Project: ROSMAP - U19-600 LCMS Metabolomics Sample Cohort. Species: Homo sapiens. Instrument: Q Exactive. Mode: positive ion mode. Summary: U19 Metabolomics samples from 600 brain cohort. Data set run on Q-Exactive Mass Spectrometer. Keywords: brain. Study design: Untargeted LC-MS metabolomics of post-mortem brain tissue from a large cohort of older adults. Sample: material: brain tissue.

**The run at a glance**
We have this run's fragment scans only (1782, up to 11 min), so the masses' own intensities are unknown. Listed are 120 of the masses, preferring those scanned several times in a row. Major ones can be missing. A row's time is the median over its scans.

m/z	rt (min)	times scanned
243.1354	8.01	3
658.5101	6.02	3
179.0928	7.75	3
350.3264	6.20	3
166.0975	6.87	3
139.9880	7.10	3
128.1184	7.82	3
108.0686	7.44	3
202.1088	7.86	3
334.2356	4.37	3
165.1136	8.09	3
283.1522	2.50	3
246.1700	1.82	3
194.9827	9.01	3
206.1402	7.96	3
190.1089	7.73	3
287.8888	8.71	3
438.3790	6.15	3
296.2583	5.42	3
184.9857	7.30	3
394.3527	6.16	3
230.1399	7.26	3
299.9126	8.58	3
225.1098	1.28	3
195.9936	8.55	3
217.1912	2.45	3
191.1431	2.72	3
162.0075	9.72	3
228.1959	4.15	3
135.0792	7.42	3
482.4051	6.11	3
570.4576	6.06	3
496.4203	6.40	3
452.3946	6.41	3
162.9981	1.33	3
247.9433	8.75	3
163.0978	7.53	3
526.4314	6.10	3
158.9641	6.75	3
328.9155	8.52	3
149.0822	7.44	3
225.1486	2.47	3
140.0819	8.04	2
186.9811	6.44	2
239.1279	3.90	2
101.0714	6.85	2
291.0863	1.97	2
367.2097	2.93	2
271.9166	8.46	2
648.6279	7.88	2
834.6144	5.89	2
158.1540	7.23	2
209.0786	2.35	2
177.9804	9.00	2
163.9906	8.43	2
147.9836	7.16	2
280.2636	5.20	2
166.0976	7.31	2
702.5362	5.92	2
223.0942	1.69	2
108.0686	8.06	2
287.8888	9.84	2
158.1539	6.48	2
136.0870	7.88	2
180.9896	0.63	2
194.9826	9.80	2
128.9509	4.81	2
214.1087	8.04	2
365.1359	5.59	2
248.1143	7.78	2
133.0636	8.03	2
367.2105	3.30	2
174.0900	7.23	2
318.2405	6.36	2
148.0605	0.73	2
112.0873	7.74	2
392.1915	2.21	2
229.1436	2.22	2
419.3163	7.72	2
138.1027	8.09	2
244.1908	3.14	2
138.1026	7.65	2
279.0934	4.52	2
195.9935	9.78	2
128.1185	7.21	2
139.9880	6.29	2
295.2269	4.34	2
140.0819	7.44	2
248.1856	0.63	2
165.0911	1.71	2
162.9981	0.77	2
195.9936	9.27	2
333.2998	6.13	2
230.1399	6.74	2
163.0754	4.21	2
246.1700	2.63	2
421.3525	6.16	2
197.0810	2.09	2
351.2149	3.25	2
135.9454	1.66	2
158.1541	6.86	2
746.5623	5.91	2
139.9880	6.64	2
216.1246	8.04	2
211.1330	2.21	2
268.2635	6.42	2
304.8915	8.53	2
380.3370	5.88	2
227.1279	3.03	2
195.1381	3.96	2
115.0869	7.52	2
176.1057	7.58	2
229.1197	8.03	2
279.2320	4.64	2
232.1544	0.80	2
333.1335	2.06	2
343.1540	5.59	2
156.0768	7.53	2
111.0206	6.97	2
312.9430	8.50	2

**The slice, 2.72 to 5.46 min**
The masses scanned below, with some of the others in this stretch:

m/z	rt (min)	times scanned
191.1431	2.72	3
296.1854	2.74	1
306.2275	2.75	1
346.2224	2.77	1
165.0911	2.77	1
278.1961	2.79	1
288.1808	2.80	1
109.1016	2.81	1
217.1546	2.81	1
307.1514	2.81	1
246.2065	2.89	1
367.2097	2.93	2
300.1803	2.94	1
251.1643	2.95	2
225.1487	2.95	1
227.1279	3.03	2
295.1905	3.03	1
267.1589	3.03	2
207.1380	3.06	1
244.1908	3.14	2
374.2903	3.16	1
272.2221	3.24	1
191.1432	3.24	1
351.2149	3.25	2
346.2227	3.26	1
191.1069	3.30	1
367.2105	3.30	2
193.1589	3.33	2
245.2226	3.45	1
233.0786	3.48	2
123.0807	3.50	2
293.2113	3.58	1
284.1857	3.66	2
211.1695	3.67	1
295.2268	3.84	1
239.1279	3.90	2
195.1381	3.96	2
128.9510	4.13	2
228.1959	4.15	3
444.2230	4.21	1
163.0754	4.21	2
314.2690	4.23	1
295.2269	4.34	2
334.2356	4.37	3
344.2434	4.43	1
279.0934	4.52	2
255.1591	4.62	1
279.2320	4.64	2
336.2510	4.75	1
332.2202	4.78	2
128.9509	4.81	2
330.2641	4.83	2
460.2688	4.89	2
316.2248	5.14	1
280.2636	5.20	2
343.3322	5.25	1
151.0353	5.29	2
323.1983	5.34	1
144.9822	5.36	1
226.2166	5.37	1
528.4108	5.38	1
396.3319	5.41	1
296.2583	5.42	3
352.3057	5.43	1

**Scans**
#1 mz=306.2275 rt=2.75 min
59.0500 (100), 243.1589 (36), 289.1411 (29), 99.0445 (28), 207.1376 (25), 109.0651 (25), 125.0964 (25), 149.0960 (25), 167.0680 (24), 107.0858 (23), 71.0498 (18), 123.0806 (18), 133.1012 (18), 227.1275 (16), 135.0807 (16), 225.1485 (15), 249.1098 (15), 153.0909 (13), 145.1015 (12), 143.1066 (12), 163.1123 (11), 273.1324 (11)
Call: Tentative composition C15H32NO5+. Confidence 0.63.
Annotated peaks:
59.0500: C3H7O+
71.0498: C4H7O+
99.0445: C5H7O2+
107.0858: C8H11+
109.0651: C7H9O+
123.0806: C8H11O+
125.0964: C8H13O+
133.1012: C10H13+
135.0807: C9H11O+
143.1066: C8H15O2+ (loss of C7H17NO3)
145.1015: C11H13+
149.0960: C10H13O+
153.0909: C9H13O2+
163.1123: C11H15O+
225.1485: C13H21O3+
243.1589: C13H23O4+

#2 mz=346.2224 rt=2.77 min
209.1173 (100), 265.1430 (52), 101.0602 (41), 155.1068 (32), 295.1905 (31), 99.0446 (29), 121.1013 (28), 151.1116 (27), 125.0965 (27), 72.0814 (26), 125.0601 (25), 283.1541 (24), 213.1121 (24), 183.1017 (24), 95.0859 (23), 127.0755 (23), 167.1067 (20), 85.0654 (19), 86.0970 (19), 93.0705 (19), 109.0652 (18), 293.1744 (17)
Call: Tentative composition C17H32NO6+. Confidence 0.77.
Annotated peaks:
85.0654: C5H9O+
93.0705: C7H9+
95.0859: C7H11+
99.0446: C5H7O2+
101.0602: C5H9O2+
109.0652: C7H9O+
121.1013: C9H13+
125.0601: C7H9O2+
125.0965: C8H13O+
127.0755: C7H11O2+
151.1116: C10H15O+ (loss of C7H17NO5)
155.1068: C9H15O2+ (loss of C8H17NO4)
167.1067: C10H15O2+ (loss of C7H17NO4)
183.1017: C10H15O3+ (loss of C7H17NO3)
213.1121: C11H17O4+ (loss of C6H15NO2)
283.1541: C15H23O5+

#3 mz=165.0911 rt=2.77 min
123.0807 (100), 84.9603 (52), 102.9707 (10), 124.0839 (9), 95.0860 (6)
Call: C10H13O2+; most likely C10H12O2 as [M+H]+. No structure assigned. Confidence 0.80.
Annotated peaks:
95.0860: C7H11+ (loss of C3H2O2)
123.0807: C8H11O+ (loss of C2H2O)

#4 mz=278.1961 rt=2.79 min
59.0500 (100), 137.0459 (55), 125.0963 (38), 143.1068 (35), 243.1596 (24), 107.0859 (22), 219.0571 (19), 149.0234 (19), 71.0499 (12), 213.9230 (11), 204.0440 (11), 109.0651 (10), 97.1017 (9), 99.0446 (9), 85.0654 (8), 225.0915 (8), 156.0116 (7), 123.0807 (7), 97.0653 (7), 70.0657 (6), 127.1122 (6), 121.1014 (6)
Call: C13H28NO5+; most likely C13H24O5 as [M+NH4]+. No structure assigned. Confidence 0.85.
Annotated peaks:
59.0500: C3H7O+
71.0499: C4H7O+
85.0654: C5H9O+ (loss of C8H19NO4)
97.0653: C6H9O+
97.1017: C7H13+ (loss of C6H15NO5)
99.0446: C5H7O2+
107.0859: C8H11+
109.0651: C7H9O+
121.1014: C9H13+
123.0807: C8H11O+
125.0963: C8H13O+
127.1122: C8H15O+ (loss of C5H13NO4)
143.1068: C8H15O2+ (loss of C5H13NO3)
243.1596: C13H23O4+ (loss of H2O + NH3)

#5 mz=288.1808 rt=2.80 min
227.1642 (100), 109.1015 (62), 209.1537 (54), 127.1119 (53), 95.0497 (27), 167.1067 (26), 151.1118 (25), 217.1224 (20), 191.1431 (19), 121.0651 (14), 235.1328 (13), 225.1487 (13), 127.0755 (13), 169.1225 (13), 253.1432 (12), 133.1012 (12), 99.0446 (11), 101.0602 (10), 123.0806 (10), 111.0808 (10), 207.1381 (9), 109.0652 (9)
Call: C14H26NO5+; most likely C14H22O5 as [M+NH4]+. No structure assigned. Confidence 0.77.
Annotated peaks:
95.0497: C6H7O+ (loss of C8H19NO4)
99.0446: C5H7O2+ (loss of C9H19NO3)
101.0602: C5H9O2+ (loss of C9H17NO3)
109.0652: C7H9O+ (loss of C7H17NO4)
109.1015: C8H13+ (loss of C6H13NO5)
111.0808: C7H11O+ (loss of C7H15NO4)
121.0651: C8H9O+
123.0806: C8H11O+ (loss of C6H15NO4)
127.0755: C7H11O2+ (loss of C7H15NO3)
127.1119: C8H15O+ (loss of C6H11NO4)
133.1012: C10H13+
151.1118: C10H15O+ (loss of C4H11NO4)
167.1067: C10H15O2+ (loss of C4H11NO3)
169.1225: C10H17O2+ (loss of C4H9NO3)
191.1431: C13H19O+
207.1381: C13H19O2+
209.1537: C13H21O2+ (loss of CH5NO3)
217.1224: C14H17O2+
225.1487: C13H21O3+ (loss of CH5NO2)
227.1642: C13H23O3+ (loss of CH3NO2)
235.1328: C14H19O3+ (loss of 2 H2O + NH3)

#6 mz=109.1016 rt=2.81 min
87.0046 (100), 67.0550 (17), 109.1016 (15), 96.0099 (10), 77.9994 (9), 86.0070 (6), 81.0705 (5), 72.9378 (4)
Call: Composition C8H13+; not identified further. A better scan would help confirm this. Much of the strong signal is not assigned to this ion.

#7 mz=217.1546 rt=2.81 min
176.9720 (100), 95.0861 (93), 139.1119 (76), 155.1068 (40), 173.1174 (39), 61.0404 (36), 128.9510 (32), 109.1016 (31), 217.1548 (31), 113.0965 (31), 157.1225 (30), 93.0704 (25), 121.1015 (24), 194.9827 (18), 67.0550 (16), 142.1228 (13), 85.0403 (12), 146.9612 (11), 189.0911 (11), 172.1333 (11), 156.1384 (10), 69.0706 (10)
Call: C10H21N2O3+; most likely C10H20N2O3 as [M+H]+. No structure assigned. A better scan would help confirm this. Confidence 0.74.
Annotated peaks:
67.0550: C5H7+ (loss of C5H14N2O3)
69.0706: C5H9+ (loss of C5H12N2O3)
85.0403: C3H5N2O+ (loss of C7H16O2)
93.0704: C7H9+
95.0861: C7H11+ (loss of C3H10N2O3)
109.1016: C8H13+ (loss of C2H8N2O3)
113.0965: C7H13O+ (loss of C3H8N2O2)
121.1015: C9H13+
139.1119: C9H15O+ (loss of CH6N2O2)
142.1228: C8H16NO+ (loss of C2H5NO2)
155.1068: C9H15O2+ (loss of CH6N2O)
156.1384: C9H18NO+ (loss of CH3NO2)
157.1225: C9H17O2+ (loss of CH4N2O)
172.1333: C9H18NO2+ (loss of CH3NO)
173.1174: C9H17O3+ (loss of CH4N2)
217.1548: C10H21N2O3+ (precursor)

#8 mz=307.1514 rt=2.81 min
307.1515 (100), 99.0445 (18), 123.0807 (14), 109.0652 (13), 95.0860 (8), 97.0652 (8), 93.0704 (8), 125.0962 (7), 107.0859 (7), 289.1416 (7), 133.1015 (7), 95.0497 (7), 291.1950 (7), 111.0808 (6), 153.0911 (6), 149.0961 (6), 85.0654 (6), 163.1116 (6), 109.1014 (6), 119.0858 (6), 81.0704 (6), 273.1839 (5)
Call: Tentative composition C15H24NaO5+. Confidence 0.86.
Annotated peaks:
81.0704: C6H9+
85.0654: C5H9O+
93.0704: C7H9+
95.0497: C6H7O+
95.0860: C7H11+
97.0652: C6H9O+
99.0445: C5H7O2+
107.0859: C8H11+
109.0652: C7H9O+ (loss of C8H15NaO4)
109.1014: C8H13+ (loss of C7H11NaO5)
111.0808: C7H11O+ (loss of C8H13NaO4)
119.0858: C9H11+ (loss of C6H13NaO5)
123.0807: C8H11O+ (loss of C7H13NaO4)
125.0962: C8H13O+ (loss of C7H11NaO4)
133.1015: C10H13+ (loss of C5H11NaO5)
149.0961: C10H13O+ (loss of C5H11NaO4)
153.0911: C9H13O2+ (loss of C6H11NaO3)
163.1116: C11H15O+ (loss of C4H9NaO4)
289.1416: C15H22NaO4+ (loss of H2O)
307.1515: C15H24NaO5+ (precursor)

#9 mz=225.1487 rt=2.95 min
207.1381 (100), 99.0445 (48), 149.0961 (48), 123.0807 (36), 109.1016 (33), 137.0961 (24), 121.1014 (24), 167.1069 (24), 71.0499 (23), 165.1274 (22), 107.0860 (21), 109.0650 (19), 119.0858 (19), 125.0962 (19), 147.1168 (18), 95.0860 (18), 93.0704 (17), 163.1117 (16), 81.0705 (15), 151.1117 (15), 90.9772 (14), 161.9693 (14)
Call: Composition C13H21O3+; not identified further. Confidence 1.00.
Annotated peaks:
71.0499: C4H7O+ (loss of C9H14O2)
81.0705: C6H9+ (loss of C7H12O3)
93.0704: C7H9+ (loss of C6H12O3)
95.0860: C7H11+ (loss of C6H10O3)
99.0445: C5H7O2+ (loss of C8H14O)
107.0860: C8H11+ (loss of C5H10O3)
109.0650: C7H9O+ (loss of C6H12O2)
109.1016: C8H13+ (loss of C5H8O3)
119.0858: C9H11+ (loss of C4H10O3)
121.1014: C9H13+ (loss of C4H8O3)
123.0807: C8H11O+ (loss of C5H10O2)
125.0962: C8H13O+ (loss of C5H8O2)
137.0961: C9H13O+ (loss of C4H8O2)
147.1168: C11H15+ (loss of C2H6O3)
149.0961: C10H13O+ (loss of C3H8O2)
151.1117: C10H15O+ (loss of C3H6O2)
163.1117: C11H15O+ (loss of C2H6O2)
165.1274: C11H17O+ (loss of C2H4O2)
167.1069: C10H15O2+ (loss of C3H6O)
207.1381: C13H19O2+ (loss of H2O)

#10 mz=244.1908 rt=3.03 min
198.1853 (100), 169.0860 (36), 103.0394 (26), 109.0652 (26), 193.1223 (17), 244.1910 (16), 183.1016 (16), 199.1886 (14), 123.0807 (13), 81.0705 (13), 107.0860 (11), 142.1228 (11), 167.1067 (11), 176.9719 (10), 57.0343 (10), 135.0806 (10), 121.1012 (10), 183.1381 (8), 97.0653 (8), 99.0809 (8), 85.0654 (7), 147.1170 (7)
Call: Composition C13H26NO3+; not identified further. Confidence 0.99.
Annotated peaks:
57.0343: C3H5O+ (loss of C10H21NO2)
81.0705: C6H9+ (loss of C7H17NO3)
85.0654: C5H9O+ (loss of C8H17NO2)
97.0653: C6H9O+ (loss of C7H17NO2)
99.0809: C6H11O+ (loss of C7H15NO2)
103.0394: C4H7O3+ (loss of C9H19N)
107.0860: C8H11+
109.0652: C7H9O+
121.1012: C9H13+
123.0807: C8H11O+
142.1228: C8H16NO+ (loss of C5H10O2)
147.1170: C11H15+
167.1067: C10H15O2+
183.1381: C11H19O2+ (loss of C2H7NO)
198.1853: C12H24NO+ (loss of CH2O2)
244.1910: C13H26NO3+ (precursor)

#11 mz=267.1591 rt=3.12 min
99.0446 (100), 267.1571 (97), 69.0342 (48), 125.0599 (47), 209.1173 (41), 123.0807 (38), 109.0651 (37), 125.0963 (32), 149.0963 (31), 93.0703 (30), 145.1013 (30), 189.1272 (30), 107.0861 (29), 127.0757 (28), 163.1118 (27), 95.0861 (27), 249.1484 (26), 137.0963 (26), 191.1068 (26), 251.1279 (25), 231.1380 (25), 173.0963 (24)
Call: Composition C15H23O4+; not identified further. Confidence 0.99.
Annotated peaks:
69.0342: C4H5O+ (loss of C11H18O3)
93.0703: C7H9+ (loss of C8H14O4)
95.0861: C7H11+ (loss of C8H12O4)
99.0446: C5H7O2+ (loss of C10H16O2)
107.0861: C8H11+ (loss of C7H12O4)
109.0651: C7H9O+ (loss of C8H14O3)
123.0807: C8H11O+ (loss of C7H12O3)
125.0599: C7H9O2+ (loss of C8H14O2)
125.0963: C8H13O+ (loss of C7H10O3)
127.0757: C7H11O2+ (loss of C8H12O2)
137.0963: C9H13O+ (loss of C6H10O3)
145.1013: C11H13+ (loss of C4H10O4)
149.0963: C10H13O+ (loss of C5H10O3)
163.1118: C11H15O+ (loss of C4H8O3)
173.0963: C12H13O+
189.1272: C13H17O+ (loss of C2H6O3)
191.1068: C12H15O2+ (loss of C3H8O2)
209.1173: C12H17O3+ (loss of C3H6O)
231.1380: C15H19O2+ (loss of 2 H2O)
249.1484: C15H21O3+ (loss of H2O)
251.1279: C14H19O4+ (loss of CH4)
267.1571: C15H23O4+ (precursor)

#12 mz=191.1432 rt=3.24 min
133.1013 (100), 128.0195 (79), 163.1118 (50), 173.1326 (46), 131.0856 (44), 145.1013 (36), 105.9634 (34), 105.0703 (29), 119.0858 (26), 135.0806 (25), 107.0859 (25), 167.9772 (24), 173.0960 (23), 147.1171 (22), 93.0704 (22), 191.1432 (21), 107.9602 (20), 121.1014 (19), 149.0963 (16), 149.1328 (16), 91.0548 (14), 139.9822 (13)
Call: Composition C13H19O+; not identified further. Confidence 0.99.
Annotated peaks:
91.0548: C7H7+ (loss of C6H12O)
93.0704: C7H9+ (loss of C6H10O)
105.0703: C8H9+ (loss of C5H10O)
107.0859: C8H11+ (loss of C5H8O)
119.0858: C9H11+ (loss of C4H8O)
121.1014: C9H13+ (loss of C4H6O)
131.0856: C10H11+ (loss of C3H8O)
133.1013: C10H13+ (loss of C3H6O)
135.0806: C9H11O+ (loss of C4H8)
145.1013: C11H13+ (loss of C2H6O)
147.1171: C11H15+ (loss of C2H4O)
149.0963: C10H13O+ (loss of C3H6)
149.1328: C11H17+ (loss of C2H2O)
163.1118: C11H15O+ (loss of C2H4)
173.1326: C13H17+ (loss of H2O)
191.1432: C13H19O+ (precursor)

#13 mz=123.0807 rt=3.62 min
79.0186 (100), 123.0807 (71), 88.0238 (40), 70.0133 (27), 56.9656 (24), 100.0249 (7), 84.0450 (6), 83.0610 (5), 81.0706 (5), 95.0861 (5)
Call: C8H11O+; most likely C8H10O as [M+H]+. No structure assigned. Confidence 0.99.
Annotated peaks:
79.0186: C5H3O+ (loss of C3H8)
81.0706: C6H9+ (loss of C2H2O)
95.0861: C7H11+ (loss of CO)
123.0807: C8H11O+ (precursor)

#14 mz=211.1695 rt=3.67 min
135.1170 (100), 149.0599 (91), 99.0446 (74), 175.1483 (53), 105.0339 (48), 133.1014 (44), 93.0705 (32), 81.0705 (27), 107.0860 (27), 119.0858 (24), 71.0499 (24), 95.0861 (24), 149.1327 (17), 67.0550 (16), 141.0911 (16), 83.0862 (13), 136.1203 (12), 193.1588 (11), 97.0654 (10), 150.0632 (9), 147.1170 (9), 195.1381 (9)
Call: C13H23O2+; most likely C13H22O2 as [M+H]+. No structure assigned. Confidence 0.98.
Annotated peaks:
67.0550: C5H7+ (loss of C8H16O2)
71.0499: C4H7O+ (loss of C9H16O)
81.0705: C6H9+ (loss of C7H14O2)
83.0862: C6H11+ (loss of C7H12O2)
93.0705: C7H9+ (loss of C6H14O2)
95.0861: C7H11+ (loss of C6H12O2)
97.0654: C6H9O+ (loss of C7H14O)
99.0446: C5H7O2+ (loss of C8H16)
107.0860: C8H11+ (loss of C5H12O2)
133.1014: C10H13+
135.1170: C10H15+ (loss of C3H8O2)
141.0911: C8H13O2+ (loss of C5H10)
147.1170: C11H15+
149.1327: C11H17+ (loss of C2H6O2)
175.1483: C13H19+ (loss of 2 H2O)
193.1588: C13H21O+ (loss of H2O)
195.1381: C12H19O2+ (loss of CH4)

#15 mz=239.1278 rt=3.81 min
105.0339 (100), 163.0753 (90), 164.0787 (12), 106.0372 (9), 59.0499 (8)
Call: C13H19O4+; most likely C13H18O4 as [M+H]+. No structure assigned. Confidence 0.96. Class: Benzene and substituted derivatives.
Annotated peaks:
59.0499: C3H7O+ (loss of C10H12O3)
105.0339: C7H5O+ (loss of C6H14O3)
163.0753: C10H11O2+ (loss of C3H8O2)

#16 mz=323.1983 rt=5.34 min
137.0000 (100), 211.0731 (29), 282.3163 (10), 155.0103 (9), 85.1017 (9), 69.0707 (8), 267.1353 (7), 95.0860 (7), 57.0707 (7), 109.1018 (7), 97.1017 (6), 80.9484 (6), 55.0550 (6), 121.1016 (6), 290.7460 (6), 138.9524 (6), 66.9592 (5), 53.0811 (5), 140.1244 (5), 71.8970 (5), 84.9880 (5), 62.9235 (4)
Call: Tentative composition C15H32O5P+. Confidence 0.74.
Structure candidates for C15H31O5P [M+H]+, most likely first:
butyl 3-dibutoxyphosphorylpropanoate, CCCCOC(=O)CCP(=O)(OCCCC)OCCCC: 0.34
butyl 2-dibutoxyphosphorylpropanoate, CCCCOC(=O)C(C)P(=O)(OCCCC)OCCCC: 0.11
not listed: 0.55
Annotated peaks:
55.0550: C4H7+
57.0707: C4H9+
69.0707: C5H9+
85.1017: C6H13+
95.0860: C7H11+
97.1017: C7H13+
109.1018: C8H13+
121.1016: C9H13+
137.0000: C3H6O4P+ (loss of C12H26O)
155.0103: C3H8O5P+ (loss of C12H24)
211.0731: C7H16O5P+ (loss of C8H16)

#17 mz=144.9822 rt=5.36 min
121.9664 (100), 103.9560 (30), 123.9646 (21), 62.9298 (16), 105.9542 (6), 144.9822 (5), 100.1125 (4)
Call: Reads as inorganic or metal-containing ion. Confidence 0.80.

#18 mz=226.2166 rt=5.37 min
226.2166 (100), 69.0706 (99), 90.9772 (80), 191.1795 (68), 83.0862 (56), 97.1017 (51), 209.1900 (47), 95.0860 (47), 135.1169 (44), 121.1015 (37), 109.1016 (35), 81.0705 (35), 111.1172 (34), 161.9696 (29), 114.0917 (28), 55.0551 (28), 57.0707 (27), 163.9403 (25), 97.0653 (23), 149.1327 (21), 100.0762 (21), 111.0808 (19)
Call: Tentatively the lipid FA 14:1 amide (C14H27NO, [M+H]+). Confidence 0.59.
Annotated peaks:
55.0551: C4H7+ (loss of C10H21NO)
57.0707: C4H9+ (loss of C10H19NO)
69.0706: C5H9+ (loss of C9H19NO)
81.0705: C6H9+ (loss of C8H19NO)
83.0862: C6H11+ (loss of C8H17NO)
95.0860: C7H11+ (loss of C7H17NO)
97.0653: C6H9O+ (loss of C8H19N)
97.1017: C7H13+ (loss of C7H15NO)
100.0762: C5H10NO+ (loss of C9H18)
109.1016: C8H13+ (loss of C6H15NO)
111.0808: C7H11O+ (loss of C7H17N)
111.1172: C8H15+ (loss of C6H13NO)
114.0917: C6H12NO+ (loss of C8H16)
121.1015: C9H13+
149.1327: C11H17+
191.1795: C14H23+ (loss of H2O + NH3)
209.1900: C14H25O+ (loss of NH3)
226.2166: C14H28NO+ (precursor)

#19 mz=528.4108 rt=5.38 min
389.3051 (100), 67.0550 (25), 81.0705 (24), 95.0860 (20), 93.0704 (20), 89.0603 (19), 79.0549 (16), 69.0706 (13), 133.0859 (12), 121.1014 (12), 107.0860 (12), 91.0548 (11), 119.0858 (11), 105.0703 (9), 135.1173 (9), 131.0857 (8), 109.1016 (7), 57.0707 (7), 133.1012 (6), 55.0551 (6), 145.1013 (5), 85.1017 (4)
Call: Tentative composition C26H58NO9+. A better scan would help confirm this. Confidence 0.85.
Annotated peaks:
55.0551: C4H7+
57.0707: C4H9+
67.0550: C5H7+
69.0706: C5H9+
79.0549: C6H7+
81.0705: C6H9+
85.1017: C6H13+
89.0603: C4H9O2+
91.0548: C7H7+
93.0704: C7H9+
95.0860: C7H11+
105.0703: C8H9+
107.0860: C8H11+
109.1016: C8H13+
119.0858: C9H11+
121.1014: C9H13+
131.0857: C10H11+
133.0859: C6H13O3+
133.1012: C10H13+
135.1173: C10H15+
145.1013: C11H13+

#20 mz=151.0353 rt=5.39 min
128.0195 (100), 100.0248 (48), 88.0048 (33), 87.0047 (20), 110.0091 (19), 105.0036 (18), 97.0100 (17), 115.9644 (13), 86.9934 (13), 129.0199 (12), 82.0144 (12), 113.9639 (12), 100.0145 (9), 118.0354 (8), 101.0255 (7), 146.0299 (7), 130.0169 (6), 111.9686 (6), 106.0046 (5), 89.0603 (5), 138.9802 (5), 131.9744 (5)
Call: Reads as magnesium adduct ion (MgC5H7N2O2+). A better scan would help confirm this. Confidence 0.77.

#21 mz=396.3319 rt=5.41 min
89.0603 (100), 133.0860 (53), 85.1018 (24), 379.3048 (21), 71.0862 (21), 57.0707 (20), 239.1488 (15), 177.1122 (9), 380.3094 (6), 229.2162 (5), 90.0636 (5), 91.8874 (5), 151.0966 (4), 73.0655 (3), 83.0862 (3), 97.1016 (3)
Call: [M+NH4]+ of C20H42O6; a weak lead is 2-[2-[2-[2-(2-decoxyethoxy)ethoxy]ethoxy]ethoxy]ethanol, CCCCCCCCCCOCCOCCOCCOCCOCCO or something close to it. Confidence 0.53. Class: Organooxygen compounds.
Annotated peaks:
57.0707: C4H9+
71.0862: C5H11+
85.1018: C6H13+
89.0603: C4H9O2+
133.0860: C6H13O3+
151.0966: C6H15O4+
177.1122: C8H17O4+
239.1488: C10H23O6+ (loss of C10H23N)

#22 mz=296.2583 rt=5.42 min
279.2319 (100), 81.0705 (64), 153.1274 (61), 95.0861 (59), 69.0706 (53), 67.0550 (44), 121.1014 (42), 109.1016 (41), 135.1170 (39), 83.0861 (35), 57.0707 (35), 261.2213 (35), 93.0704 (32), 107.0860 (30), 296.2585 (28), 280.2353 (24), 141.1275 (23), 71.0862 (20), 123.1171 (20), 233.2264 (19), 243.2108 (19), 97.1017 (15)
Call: Tentatively the lipid FA 18:2;O amide (C18H33NO2, [M+H]+). Confidence 0.53.
Annotated peaks:
57.0707: C4H9+
67.0550: C5H7+
69.0706: C5H9+
71.0862: C5H11+
81.0705: C6H9+
83.0861: C6H11+
93.0704: C7H9+
95.0861: C7H11+
97.1017: C7H13+ (loss of C11H21NO2)
107.0860: C8H11+ (loss of C10H23NO2)
109.1016: C8H13+ (loss of C10H21NO2)
121.1014: C9H13+ (loss of C9H21NO2)
123.1171: C9H15+ (loss of C9H19NO2)
135.1170: C10H15+ (loss of C8H19NO2)
141.1275: C9H17O+ (loss of C9H17NO)
153.1274: C10H17O+ (loss of C8H17NO)
233.2264: C17H29+ (loss of CH5NO2)
243.2108: C18H27+ (loss of 2 H2O + NH3)
261.2213: C18H29O+ (loss of H2O + NH3)
279.2319: C18H31O2+ (loss of NH3)
296.2585: C18H34NO2+ (precursor)

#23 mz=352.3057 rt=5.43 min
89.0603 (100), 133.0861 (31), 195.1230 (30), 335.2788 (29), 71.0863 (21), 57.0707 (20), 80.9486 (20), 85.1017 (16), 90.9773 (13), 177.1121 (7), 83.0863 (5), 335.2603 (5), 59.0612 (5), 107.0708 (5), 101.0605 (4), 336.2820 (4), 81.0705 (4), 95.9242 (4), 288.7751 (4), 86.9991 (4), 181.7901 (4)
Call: [M+NH4]+ of C18H38O5; a weak lead is 2-[2-[2-(2-decoxyethoxy)ethoxy]ethoxy]ethanol, CCCCCCCCCCOCCOCCOCCOCCO or something close to it. Confidence 0.61.
Annotated peaks:
57.0707: C4H9+
71.0863: C5H11+
83.0863: C6H11+
85.1017: C6H13+
101.0605: C5H9O2+
107.0708: C4H11O3+
195.1230: C8H19O5+ (loss of C10H23N)

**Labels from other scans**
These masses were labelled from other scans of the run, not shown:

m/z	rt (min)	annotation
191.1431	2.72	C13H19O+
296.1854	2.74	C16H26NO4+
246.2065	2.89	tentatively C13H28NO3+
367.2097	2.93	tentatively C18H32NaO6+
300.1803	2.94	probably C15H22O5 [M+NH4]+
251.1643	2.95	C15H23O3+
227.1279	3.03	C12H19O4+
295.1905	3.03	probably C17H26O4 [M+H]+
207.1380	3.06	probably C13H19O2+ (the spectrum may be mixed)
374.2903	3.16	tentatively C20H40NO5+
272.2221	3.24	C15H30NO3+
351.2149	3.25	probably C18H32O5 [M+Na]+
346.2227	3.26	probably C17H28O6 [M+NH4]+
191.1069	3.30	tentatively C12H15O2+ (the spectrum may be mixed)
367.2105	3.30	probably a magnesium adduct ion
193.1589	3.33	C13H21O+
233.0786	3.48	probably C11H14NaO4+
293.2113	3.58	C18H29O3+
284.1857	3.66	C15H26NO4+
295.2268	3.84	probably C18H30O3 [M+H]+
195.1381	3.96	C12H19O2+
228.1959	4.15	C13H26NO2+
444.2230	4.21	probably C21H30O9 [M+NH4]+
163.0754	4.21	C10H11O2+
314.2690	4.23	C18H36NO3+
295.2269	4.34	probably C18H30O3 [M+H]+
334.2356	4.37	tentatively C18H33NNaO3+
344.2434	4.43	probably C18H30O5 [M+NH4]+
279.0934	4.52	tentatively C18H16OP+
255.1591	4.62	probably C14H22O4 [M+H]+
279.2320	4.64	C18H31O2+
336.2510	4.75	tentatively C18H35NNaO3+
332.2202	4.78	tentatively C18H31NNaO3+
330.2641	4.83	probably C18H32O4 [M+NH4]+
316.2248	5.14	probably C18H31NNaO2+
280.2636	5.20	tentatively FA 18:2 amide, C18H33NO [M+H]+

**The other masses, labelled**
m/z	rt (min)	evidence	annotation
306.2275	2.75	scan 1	tentatively C15H32NO5+
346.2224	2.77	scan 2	tentatively C17H32NO6+
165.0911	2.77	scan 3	probably C10H12O2 [M+H]+
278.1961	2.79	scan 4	probably C13H24O5 [M+NH4]+
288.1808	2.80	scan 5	probably C14H22O5 [M+NH4]+
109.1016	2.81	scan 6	probably C8H13+ (the spectrum may be mixed)
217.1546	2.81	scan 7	probably C10H20N2O3 [M+H]+
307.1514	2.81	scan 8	tentatively C15H24NaO5+
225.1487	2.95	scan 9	C13H21O3+
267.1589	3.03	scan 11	C15H23O4+
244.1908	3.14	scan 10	C13H26NO3+
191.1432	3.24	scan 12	C13H19O+
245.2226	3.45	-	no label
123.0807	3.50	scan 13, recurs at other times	probably C8H10O [M+H]+ (perhaps background, or a peak's tail)
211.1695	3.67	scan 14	probably C13H22O2 [M+H]+
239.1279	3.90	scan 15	probably C13H18O4 [M+H]+
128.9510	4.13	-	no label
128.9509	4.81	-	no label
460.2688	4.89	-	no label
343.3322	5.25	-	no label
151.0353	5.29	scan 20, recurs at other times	probably a magnesium adduct ion (perhaps background, or a peak's tail)
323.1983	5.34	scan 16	tentatively C15H32O5P+
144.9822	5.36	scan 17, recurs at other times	probably an inorganic or metal-containing ion (perhaps background, or a peak's tail)
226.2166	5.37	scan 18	tentatively FA 14:1 amide, C14H27NO [M+H]+
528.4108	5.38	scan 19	tentatively C26H58NO9+
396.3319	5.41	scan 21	tentatively 2-[2-[2-[2-(2-decoxyethoxy)ethoxy]ethoxy]ethoxy]ethanol or an isomer, C20H42O6 [M+NH4]+, usually a lab contaminant
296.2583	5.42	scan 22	tentatively FA 18:2;O amide, C18H33NO2 [M+H]+
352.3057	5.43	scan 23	tentatively 2-[2-[2-(2-decoxyethoxy)ethoxy]ethoxy]ethanol or an isomer, C18H38O5 [M+NH4]+, usually a lab contaminant